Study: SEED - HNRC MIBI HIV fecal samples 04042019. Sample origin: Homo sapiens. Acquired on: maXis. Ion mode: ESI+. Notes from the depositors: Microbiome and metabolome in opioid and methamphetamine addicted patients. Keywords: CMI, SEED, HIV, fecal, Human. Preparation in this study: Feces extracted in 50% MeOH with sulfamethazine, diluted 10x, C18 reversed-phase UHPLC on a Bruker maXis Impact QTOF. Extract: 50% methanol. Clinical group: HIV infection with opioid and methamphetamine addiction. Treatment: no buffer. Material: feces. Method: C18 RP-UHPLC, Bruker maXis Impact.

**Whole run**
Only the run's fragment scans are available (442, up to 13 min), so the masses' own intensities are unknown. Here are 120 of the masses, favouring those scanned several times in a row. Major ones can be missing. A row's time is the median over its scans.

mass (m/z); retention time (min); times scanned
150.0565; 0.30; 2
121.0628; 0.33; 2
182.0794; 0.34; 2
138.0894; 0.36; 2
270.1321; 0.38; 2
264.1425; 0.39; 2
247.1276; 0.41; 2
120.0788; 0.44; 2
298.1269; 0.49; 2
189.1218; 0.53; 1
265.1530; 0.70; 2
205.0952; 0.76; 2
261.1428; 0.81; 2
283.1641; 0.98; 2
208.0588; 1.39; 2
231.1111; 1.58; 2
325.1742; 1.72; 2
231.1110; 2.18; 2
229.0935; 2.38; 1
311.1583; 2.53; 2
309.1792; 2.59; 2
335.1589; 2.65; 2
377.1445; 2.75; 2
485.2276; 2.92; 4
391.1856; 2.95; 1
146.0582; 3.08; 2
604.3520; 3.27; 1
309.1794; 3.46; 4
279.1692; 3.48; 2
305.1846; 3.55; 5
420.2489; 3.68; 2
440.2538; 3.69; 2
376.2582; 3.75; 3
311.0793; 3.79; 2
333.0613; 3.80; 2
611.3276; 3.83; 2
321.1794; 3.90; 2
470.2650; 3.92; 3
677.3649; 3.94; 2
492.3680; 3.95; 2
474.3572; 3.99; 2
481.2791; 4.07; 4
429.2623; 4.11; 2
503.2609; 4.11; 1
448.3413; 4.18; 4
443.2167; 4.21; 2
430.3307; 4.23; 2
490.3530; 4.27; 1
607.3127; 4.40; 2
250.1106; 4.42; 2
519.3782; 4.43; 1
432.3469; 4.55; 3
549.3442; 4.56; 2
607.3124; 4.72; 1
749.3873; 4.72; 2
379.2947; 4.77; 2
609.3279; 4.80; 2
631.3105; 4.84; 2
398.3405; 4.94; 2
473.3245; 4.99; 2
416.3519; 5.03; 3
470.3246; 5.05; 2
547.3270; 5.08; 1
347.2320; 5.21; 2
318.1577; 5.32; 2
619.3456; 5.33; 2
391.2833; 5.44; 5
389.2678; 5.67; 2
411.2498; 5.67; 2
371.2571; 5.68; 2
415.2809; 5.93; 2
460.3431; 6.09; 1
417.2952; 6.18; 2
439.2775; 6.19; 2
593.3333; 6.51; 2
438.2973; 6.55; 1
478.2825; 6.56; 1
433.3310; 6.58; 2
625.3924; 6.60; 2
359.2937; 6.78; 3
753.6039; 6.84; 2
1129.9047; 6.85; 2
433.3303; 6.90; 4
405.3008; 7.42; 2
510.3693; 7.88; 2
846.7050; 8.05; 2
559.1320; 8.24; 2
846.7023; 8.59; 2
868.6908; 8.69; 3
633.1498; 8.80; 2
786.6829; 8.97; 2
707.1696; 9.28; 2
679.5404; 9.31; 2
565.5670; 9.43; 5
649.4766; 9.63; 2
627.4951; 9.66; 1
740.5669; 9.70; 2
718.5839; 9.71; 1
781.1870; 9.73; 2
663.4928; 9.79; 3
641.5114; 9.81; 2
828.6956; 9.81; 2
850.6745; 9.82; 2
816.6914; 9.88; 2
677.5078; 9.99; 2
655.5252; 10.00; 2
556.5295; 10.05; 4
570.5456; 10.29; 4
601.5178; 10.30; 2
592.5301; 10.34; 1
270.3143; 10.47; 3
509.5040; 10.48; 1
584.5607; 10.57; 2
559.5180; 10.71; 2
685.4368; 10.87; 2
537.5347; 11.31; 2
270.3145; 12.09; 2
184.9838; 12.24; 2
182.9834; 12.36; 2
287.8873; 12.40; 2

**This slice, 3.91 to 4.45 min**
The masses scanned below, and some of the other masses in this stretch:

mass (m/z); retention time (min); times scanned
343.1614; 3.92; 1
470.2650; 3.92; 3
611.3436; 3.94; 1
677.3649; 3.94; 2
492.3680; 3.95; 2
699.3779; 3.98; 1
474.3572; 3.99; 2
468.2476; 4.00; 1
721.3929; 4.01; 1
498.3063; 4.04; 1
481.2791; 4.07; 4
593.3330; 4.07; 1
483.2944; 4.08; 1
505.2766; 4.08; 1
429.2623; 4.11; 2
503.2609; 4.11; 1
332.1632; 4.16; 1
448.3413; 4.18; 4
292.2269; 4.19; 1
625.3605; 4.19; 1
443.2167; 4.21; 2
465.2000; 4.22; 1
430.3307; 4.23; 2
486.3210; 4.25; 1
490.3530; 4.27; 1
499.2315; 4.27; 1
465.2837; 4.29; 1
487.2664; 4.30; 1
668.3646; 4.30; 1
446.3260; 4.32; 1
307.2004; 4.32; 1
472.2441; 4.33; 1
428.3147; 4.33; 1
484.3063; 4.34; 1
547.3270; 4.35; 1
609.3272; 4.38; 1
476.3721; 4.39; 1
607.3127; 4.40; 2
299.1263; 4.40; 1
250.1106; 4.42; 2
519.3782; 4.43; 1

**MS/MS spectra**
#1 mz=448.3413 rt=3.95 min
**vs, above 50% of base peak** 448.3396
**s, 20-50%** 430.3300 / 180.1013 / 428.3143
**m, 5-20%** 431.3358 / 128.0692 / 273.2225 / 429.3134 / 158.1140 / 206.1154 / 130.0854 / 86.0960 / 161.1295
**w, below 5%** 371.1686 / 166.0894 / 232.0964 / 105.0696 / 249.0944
Tentative composition C27H46NO4+.
Annotated peaks: m/z 86.0960 C5H12N+; m/z 105.0696 C8H9+; m/z 128.0692 C6H10NO2+; m/z 130.0854 C6H12NO2+; m/z 161.1295 C12H17+; m/z 180.1013 C10H14NO2+; m/z 206.1154 C12H16NO2+; m/z 232.0964 C13H14NO3+; m/z 430.3300 C27H44NO3+ (loss of H2O); m/z 448.3396 C27H46NO4+ (precursor)

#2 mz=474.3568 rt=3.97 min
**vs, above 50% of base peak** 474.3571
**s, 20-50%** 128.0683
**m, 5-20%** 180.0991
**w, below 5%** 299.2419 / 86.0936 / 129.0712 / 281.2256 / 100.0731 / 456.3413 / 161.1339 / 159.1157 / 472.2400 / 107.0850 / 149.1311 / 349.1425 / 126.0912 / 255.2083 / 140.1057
Tentative composition C29H48NO4+.
Annotated peaks: m/z 100.0731 C5H10NO+; m/z 107.0850 C8H11+; m/z 126.0912 C7H12NO+; m/z 128.0683 C6H10NO2+; m/z 140.1057 C8H14NO+; m/z 149.1311 C11H17+; m/z 159.1157 C12H15+; m/z 180.0991 C10H14NO2+; m/z 255.2083 C19H27+; m/z 281.2256 C21H29+ (loss of C8H19NO4); m/z 456.3413 C29H46NO3+ (loss of H2O); m/z 474.3571 C29H48NO4+ (precursor)

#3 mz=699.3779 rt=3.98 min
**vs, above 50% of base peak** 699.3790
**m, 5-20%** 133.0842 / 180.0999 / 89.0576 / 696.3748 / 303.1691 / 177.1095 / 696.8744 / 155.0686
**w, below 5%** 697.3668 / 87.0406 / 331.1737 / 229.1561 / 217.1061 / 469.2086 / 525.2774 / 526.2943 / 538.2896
Fragments with one fitting formula: 89.0576 C4H9O2+. Possible markers: 89.0576 (polyethylene glycol unit).

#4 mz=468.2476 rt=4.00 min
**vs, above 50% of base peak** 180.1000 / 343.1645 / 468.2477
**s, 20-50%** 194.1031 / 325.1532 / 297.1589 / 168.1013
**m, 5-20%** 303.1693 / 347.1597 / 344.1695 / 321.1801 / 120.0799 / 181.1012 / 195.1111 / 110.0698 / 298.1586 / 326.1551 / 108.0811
Tentative composition C26H34N3O5+. This scan alone may not settle the call.
Annotated peaks: m/z 108.0811 C7H10N+; m/z 110.0698 C5H8N3+; m/z 120.0799 C8H10N+; m/z 168.1013 C9H14NO2+; m/z 180.1000 C10H14NO2+; m/z 195.1111 C10H15N2O2+; m/z 468.2477 C26H34N3O5+ (precursor)

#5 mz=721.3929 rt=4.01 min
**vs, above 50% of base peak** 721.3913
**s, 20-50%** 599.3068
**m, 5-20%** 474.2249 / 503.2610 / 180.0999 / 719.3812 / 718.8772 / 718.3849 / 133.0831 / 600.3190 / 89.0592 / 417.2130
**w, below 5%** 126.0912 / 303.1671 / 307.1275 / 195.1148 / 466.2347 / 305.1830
Tentative composition C43H53N4O6+. This scan alone may not settle the call.
Annotated peaks: m/z 126.0912 C7H12NO+; m/z 180.0999 C10H14NO2+; m/z 195.1148 C15H15+; m/z 303.1671 C17H23N2O3+; m/z 305.1830 C17H25N2O3+; m/z 466.2347 C31H32NO3+; m/z 474.2249 C29H32NO5+; m/z 600.3190 C39H42N3O3+ (loss of C4H11NO3); m/z 721.3913 C43H53N4O6+ (precursor)

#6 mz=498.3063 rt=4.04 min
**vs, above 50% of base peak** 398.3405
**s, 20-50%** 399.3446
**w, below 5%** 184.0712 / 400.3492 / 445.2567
Tentative composition C26H44NO8+. This scan alone may not settle the call. Much of the strong signal is not assigned to this ion.

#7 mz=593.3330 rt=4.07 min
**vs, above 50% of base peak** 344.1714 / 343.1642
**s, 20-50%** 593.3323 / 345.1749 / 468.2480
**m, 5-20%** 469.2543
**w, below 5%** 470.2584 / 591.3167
Likely formula C33H44N4O6 ([M+H]+, ion C33H45N4O6+).
Annotated peaks: m/z 344.1714 C22H22N3O+; m/z 469.2543 C28H37O6+ (loss of C5H8N4); m/z 593.3323 C33H45N4O6+ (precursor)
Possible structures for C33H44N4O6 [M+H]+ (probability): 0.12 CCC1=C(C)C(=O)NC1CC1=NC(=Cc2[nH]c(CC3NC(=O)C(CC)C3C)c(C)c2CCC(=O)O)C(CCC(=O)O)=C1C (in silico); 0.04 CCC=C(C)C(Cc1[nH]c(C=C2N=C(CC3NC(=O)C(C)=C3CC)C(C)=C2CCC(=O)O)c(CCC(=O)O)c1C)NC=O; 0.84 other

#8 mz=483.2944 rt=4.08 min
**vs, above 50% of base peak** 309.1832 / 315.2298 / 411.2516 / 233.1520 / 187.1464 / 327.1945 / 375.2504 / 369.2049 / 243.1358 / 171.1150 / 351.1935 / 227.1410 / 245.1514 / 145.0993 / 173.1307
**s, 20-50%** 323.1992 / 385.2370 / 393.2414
Tentative composition C26H43O8+.
Annotated peaks: m/z 145.0993 C11H13+; m/z 171.1150 C13H15+; m/z 173.1307 C13H17+; m/z 187.1464 C14H19+; m/z 227.1410 C16H19O+; m/z 233.1520 C15H21O2+; m/z 243.1358 C16H19O2+; m/z 245.1514 C16H21O2+; m/z 315.2298 C21H31O2+ (loss of C5H12O6); m/z 327.1945 C14H31O8+ (loss of C12H12); m/z 351.1935 C23H27O3+; m/z 369.2049 C23H29O4+; m/z 375.2504 C23H35O4+ (loss of C3H8O4); m/z 385.2370 C24H33O4+; m/z 411.2516 C26H35O4+

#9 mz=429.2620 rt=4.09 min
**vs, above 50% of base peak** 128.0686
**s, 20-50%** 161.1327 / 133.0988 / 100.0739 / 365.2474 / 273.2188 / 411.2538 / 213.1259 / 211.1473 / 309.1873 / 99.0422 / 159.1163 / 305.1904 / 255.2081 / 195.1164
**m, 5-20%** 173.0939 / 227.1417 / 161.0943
Tentative composition C26H37O5+.
Annotated peaks: m/z 99.0422 C5H7O2+; m/z 133.0988 C10H13+; m/z 159.1163 C12H15+; m/z 161.0943 C11H13O+; m/z 173.0939 C12H13O+; m/z 195.1164 C15H15+; m/z 211.1473 C16H19+; m/z 213.1259 C15H17O+; m/z 227.1417 C16H19O+; m/z 255.2081 C19H27+ (loss of C7H10O5); m/z 273.2188 C19H29O+ (loss of C7H8O4); m/z 365.2474 C25H33O2+ (loss of CH2O2 + H2O)

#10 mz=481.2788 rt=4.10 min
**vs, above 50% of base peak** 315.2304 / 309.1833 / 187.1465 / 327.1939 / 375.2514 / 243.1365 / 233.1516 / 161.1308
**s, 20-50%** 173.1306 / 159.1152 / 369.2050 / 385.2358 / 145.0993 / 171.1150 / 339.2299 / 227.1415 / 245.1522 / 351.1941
Tentative composition C26H41O8+.
Annotated peaks: m/z 145.0993 C11H13+; m/z 159.1152 C12H15+; m/z 161.1308 C12H17+; m/z 171.1150 C13H15+; m/z 173.1306 C13H17+; m/z 187.1465 C14H19+; m/z 227.1415 C16H19O+; m/z 233.1516 C15H21O2+; m/z 243.1365 C16H19O2+; m/z 245.1522 C16H21O2+; m/z 315.2304 C21H31O2+ (loss of C5H10O6); m/z 339.2299 C23H31O2+; m/z 369.2050 C23H29O4+; m/z 375.2514 C23H35O4+ (loss of C3H6O4); m/z 385.2358 C24H33O4+

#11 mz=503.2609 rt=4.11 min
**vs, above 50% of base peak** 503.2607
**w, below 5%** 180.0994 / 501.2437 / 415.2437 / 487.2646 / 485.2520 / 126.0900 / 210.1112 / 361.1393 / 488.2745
Tentative composition C26H40NaO8+. Another ion of the same compound would help confirm this.

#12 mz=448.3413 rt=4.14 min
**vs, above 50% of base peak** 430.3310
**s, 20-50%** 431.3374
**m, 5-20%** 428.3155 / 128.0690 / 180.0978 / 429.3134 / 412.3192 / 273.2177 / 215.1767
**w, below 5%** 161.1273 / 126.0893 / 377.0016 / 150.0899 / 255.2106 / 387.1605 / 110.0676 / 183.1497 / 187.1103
The ion is C27H46NO4+. Likely class: Steroids and steroid derivatives.
Annotated peaks: m/z 126.0893 C7H12NO+; m/z 128.0690 C6H10NO2+; m/z 150.0899 C9H12NO+; m/z 215.1767 C16H23+; m/z 255.2106 C19H27+ (loss of C8H19NO4); m/z 273.2177 C19H29O+ (loss of C8H17NO3); m/z 412.3192 C27H42NO2+ (loss of 2 H2O); m/z 430.3310 C27H44NO3+ (loss of H2O)

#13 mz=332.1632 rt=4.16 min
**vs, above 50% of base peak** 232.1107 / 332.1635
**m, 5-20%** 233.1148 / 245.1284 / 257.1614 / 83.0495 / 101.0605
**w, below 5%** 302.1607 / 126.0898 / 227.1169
Likely formula C22H22NO2 ([M]+, ion C22H22NO2+).
Annotated peaks: m/z 83.0495 C5H7O+; m/z 126.0898 C7H12NO+; m/z 232.1107 C17H14N+ (loss of C5H8O2); m/z 245.1284 C19H17+ (loss of C3H5NO2); m/z 332.1635 C22H22NO2+ (precursor)
Possible structures for C22H22NO2 [M]+ (probability): 0.48 5-(3,5-diphenylpyridin-1-ium-1-yl)pentanoic acid, O=C(O)CCCC[n+]1cc(-c2ccccc2)cc(-c2ccccc2)c1; 0.06 O=C(O)CCCC[n+]1ccc(C=Cc2cccc3ccccc23)cc1 (in silico); 0.46 other

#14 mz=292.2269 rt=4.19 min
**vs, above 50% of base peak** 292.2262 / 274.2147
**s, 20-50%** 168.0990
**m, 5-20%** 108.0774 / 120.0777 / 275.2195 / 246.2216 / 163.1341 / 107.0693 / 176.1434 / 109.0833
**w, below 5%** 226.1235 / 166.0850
Likely formula C18H29NO2 ([M+H]+, ion C18H30NO2+).
Annotated peaks: m/z 166.0850 C9H12NO2+ (loss of C9H18); m/z 168.0990 C9H14NO2+ (loss of C9H16); m/z 176.1434 C12H18N+ (loss of C6H12O2); m/z 246.2216 C17H28N+ (loss of CH2O2); m/z 274.2147 C18H28NO+ (loss of H2O); m/z 292.2262 C18H30NO2+ (precursor)

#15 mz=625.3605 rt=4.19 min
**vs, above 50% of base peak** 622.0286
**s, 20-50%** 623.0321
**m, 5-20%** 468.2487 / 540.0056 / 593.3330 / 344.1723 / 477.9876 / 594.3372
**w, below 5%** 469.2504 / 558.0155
The ion is C34H49N4O7+. This scan alone may not settle the call. Much of the strong signal is not assigned to this ion.

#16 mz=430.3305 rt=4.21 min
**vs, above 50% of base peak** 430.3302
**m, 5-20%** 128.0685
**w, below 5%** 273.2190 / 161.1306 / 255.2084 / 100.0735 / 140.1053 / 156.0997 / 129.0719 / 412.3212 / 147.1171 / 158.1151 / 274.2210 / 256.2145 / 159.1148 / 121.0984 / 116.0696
Likely formula C27H43NO3 ([M+H]+, ion C27H44NO3+).
Annotated peaks: m/z 100.0735 C5H10NO+; m/z 128.0685 C6H10NO2+; m/z 140.1053 C8H14NO+; m/z 156.0997 C8H14NO2+; m/z 158.1151 C8H16NO2+; m/z 161.1306 C12H17+; m/z 255.2084 C19H27+ (loss of C8H17NO3); m/z 273.2190 C19H29O+ (loss of C8H15NO2); m/z 430.3302 C27H44NO3+ (precursor)

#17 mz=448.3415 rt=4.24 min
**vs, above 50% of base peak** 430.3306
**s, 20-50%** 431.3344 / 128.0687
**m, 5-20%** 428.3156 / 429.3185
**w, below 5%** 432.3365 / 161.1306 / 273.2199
The ion is C27H46NO4+.
Annotated peaks: m/z 128.0687 C6H10NO2+; m/z 161.1306 C12H17+; m/z 430.3306 C27H44NO3+ (loss of H2O)

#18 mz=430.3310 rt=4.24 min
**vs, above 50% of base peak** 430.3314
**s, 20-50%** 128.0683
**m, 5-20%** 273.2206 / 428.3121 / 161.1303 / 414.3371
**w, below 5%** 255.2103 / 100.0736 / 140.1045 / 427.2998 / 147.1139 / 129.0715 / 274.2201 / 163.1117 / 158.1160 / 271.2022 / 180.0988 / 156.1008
The ion is C27H44NO3+.
Annotated peaks: m/z 100.0736 C5H10NO+; m/z 128.0683 C6H10NO2+; m/z 140.1045 C8H14NO+; m/z 147.1139 C11H15+; m/z 156.1008 C8H14NO2+; m/z 158.1160 C8H16NO2+; m/z 161.1303 C12H17+; m/z 163.1117 C11H15O+; m/z 180.0988 C10H14NO2+; m/z 255.2103 C19H27+ (loss of C8H17NO3); m/z 271.2022 C19H27O+ (loss of C8H17NO2); m/z 273.2206 C19H29O+ (loss of C8H15NO2); m/z 430.3314 C27H44NO3+ (precursor)

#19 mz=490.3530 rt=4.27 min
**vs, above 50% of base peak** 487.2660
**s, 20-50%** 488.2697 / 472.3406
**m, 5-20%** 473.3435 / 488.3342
Tentative composition C29H48NO5+. This scan alone may not settle the call. Much of the strong signal is not assigned to this ion.

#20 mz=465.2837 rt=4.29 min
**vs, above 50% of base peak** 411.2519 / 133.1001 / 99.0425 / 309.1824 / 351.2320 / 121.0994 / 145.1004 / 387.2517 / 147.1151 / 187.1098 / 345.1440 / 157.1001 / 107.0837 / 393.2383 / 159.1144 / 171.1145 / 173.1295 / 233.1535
The ion is C26H41O7+.
Annotated peaks: m/z 99.0425 C5H7O2+; m/z 107.0837 C8H11+; m/z 121.0994 C9H13+; m/z 133.1001 C10H13+; m/z 145.1004 C11H13+; m/z 147.1151 C11H15+; m/z 157.1001 C12H13+; m/z 159.1144 C12H15+; m/z 171.1145 C13H15+; m/z 173.1295 C13H17+; m/z 187.1098 C13H15O+; m/z 233.1535 C15H21O2+; m/z 387.2517 C24H35O4+ (loss of C2H6O3); m/z 393.2383 C26H33O3+; m/z 411.2519 C26H35O4+ (loss of 3 H2O)

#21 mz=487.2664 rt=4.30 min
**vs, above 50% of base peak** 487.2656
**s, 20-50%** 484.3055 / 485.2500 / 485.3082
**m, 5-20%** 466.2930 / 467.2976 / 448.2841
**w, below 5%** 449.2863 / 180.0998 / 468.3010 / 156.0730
The ion is C26H40NaO7+. Another ion of the same compound would help confirm this.

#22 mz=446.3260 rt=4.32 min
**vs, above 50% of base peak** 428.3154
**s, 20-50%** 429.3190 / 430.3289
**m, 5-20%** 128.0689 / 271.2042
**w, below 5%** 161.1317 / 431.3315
The ion is C27H44NO4+. Likely class: Steroids and steroid derivatives.
Annotated peaks: m/z 128.0689 C6H10NO2+; m/z 161.1317 C12H17+; m/z 271.2042 C19H27O+ (loss of C8H17NO3); m/z 428.3154 C27H42NO3+ (loss of H2O)

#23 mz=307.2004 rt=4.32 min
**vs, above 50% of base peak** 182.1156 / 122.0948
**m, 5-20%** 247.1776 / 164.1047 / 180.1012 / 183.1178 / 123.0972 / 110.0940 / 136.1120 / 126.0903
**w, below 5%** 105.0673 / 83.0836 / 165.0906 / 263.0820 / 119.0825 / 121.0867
Tentative composition C17H27N2O3+.
Annotated peaks: m/z 83.0836 C6H11+; m/z 105.0673 C8H9+; m/z 110.0940 C7H12N+ (loss of C10H15NO3); m/z 122.0948 C8H12N+ (loss of C9H15NO3); m/z 126.0903 C7H12NO+ (loss of C10H15NO2); m/z 136.1120 C9H14N+ (loss of C8H13NO3); m/z 164.1047 C10H14NO+ (loss of C7H13NO2); m/z 180.1012 C10H14NO2+ (loss of C7H13NO); m/z 182.1156 C10H16NO2+ (loss of C7H11NO); m/z 247.1776 C15H23N2O+ (loss of C2H4O2)

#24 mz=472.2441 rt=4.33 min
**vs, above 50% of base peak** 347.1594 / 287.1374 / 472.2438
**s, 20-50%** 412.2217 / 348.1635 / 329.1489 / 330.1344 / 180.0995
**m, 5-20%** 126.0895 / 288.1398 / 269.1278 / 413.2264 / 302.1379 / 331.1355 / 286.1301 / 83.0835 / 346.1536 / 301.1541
Likely formula C25H33N3O6 ([M+H]+, ion C25H34N3O6+).
Annotated peaks: m/z 83.0835 C6H11+; m/z 126.0895 C7H12NO+; m/z 180.0995 C10H14NO2+; m/z 269.1278 C16H17N2O2+; m/z 287.1374 C16H19N2O3+ (loss of C9H15NO3); m/z 302.1379 C17H20NO4+ (loss of C8H14N2O2); m/z 412.2217 C23H30N3O4+ (loss of C2H4O2); m/z 472.2438 C25H34N3O6+ (precursor)

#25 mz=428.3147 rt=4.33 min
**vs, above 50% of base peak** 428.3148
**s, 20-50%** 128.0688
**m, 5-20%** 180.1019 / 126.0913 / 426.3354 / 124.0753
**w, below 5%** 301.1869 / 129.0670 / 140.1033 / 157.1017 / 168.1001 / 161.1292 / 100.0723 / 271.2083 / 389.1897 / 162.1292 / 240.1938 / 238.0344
Likely formula C27H41NO3 ([M+H]+, ion C27H42NO3+). This scan alone may not settle the call.
Annotated peaks: m/z 124.0753 C7H10NO+; m/z 126.0913 C7H12NO+; m/z 128.0688 C6H10NO2+; m/z 129.0670 C10H9+; m/z 161.1292 C12H17+; m/z 168.1001 C9H14NO2+; m/z 180.1019 C10H14NO2+; m/z 240.1938 C14H26NO2+ (loss of C13H16O); m/z 428.3148 C27H42NO3+ (precursor)
Possible structures for C27H41NO3 [M+H]+ (probability): 0.13 Cc1cnc(C(C)C2C(O)CC3C4CCC5CC(O)CCC5(C)C4CCC32C)c(O)c1 (in silico); 0.87 other

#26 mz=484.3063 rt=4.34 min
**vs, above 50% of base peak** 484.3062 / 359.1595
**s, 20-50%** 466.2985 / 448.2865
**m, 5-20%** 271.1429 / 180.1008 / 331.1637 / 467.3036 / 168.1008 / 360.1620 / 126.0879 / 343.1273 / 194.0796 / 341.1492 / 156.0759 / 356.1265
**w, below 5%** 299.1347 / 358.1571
Tentative composition C26H46NO5S+.

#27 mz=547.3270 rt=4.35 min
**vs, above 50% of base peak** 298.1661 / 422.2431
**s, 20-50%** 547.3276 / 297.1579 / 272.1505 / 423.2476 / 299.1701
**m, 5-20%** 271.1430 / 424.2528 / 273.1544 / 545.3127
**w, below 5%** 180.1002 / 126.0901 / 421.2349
Likely formula C32H42N4O4 ([M+H]+, ion C32H43N4O4+). This scan alone may not settle the call.
Annotated peaks: m/z 126.0901 C7H12NO+; m/z 180.1002 C10H14NO2+; m/z 547.3276 C32H43N4O4+ (precursor)

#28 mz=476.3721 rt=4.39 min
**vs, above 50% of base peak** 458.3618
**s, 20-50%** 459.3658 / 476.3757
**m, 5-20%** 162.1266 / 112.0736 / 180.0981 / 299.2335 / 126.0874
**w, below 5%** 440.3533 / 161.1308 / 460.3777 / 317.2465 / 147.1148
The ion is C29H50NO4+.
Annotated peaks: m/z 112.0736 C6H10NO+; m/z 161.1308 C12H17+; m/z 162.1266 C11H16N+; m/z 299.2335 C21H31O+ (loss of C8H19NO3); m/z 458.3618 C29H48NO3+ (loss of H2O)

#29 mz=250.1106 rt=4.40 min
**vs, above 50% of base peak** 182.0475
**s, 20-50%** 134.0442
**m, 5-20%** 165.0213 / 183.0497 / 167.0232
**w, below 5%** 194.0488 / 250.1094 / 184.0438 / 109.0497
Likely formula C11H15N5S ([M+H]+, ion C11H16N5S+).
Annotated peaks: m/z 134.0442 C5H4N5+ (loss of C6H12S); m/z 165.0213 C6H5N4S+ (loss of C5H11N); m/z 182.0475 C6H8N5S+ (loss of C5H8); m/z 194.0488 C7H8N5S+ (loss of C4H8); m/z 250.1094 C11H16N5S+ (precursor)
Possible structures for C11H15N5S [M+H]+ (probability): 0.34 N-(3-methylbut-2-enyl)-2-methylsulfanyl-7H-purin-6-amine, CSc1nc(NCC=C(C)C)c2[nH]cnc2n1; 0.66 other

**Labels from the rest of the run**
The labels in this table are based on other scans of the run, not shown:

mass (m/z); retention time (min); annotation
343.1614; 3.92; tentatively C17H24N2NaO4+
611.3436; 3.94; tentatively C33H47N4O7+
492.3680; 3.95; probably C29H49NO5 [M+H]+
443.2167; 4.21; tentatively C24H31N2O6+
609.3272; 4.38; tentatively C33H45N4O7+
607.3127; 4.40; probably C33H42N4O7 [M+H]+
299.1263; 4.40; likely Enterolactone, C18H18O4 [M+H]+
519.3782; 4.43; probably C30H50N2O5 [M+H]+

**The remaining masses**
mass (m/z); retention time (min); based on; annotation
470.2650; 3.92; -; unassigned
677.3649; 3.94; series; probably a PEG-type polymer or detergent, in a series 44.026 Da apart in neutral mass
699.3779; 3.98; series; probably a PEG-type polymer or detergent, in a series 44.026 Da apart in neutral mass
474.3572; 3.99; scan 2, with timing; probably [M+H-H2O]+ of the molecule that gives 492.3680 (C29H49NO5)
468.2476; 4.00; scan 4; tentatively C26H34N3O5+
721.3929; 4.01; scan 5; tentatively C43H53N4O6+
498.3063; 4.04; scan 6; tentatively C26H44NO8+ (the spectrum may be mixed)
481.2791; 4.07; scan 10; tentatively C26H41O8+
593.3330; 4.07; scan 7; probably C33H44N4O6 [M+H]+
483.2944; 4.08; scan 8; tentatively C26H43O8+
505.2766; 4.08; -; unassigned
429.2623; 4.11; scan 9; tentatively C26H37O5+
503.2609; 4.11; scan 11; tentatively C26H40NaO8+
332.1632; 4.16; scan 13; probably C22H22NO2 [M]+
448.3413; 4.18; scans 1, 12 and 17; tentatively C27H46NO4+
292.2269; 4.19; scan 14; probably C18H29NO2 [M+H]+
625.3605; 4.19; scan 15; probably C34H49N4O7+ (the spectrum may be mixed)
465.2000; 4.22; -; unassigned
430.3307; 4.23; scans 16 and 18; probably C27H43NO3 [M+H]+
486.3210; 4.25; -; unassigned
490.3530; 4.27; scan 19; tentatively C29H48NO5+ (the spectrum may be mixed)
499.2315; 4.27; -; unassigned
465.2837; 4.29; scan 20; C26H41O7+
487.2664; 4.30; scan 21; probably C26H40NaO7+
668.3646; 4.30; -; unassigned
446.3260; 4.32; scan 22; C27H44NO4+
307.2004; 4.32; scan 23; tentatively C17H27N2O3+
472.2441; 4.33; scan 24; probably C25H33N3O6 [M+H]+
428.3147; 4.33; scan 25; probably C27H41NO3 [M+H]+
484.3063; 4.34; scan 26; tentatively C26H46NO5S+
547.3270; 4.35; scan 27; probably C32H42N4O4 [M+H]+
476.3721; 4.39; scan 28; C29H50NO4+
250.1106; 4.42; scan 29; probably C11H15N5S [M+H]+

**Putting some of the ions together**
- At 3.95 min, 2 masses probably come from one molecule, C29H49NO5: 492.3680 [M+H]+ and 474.3572 [M+H-H2O]+.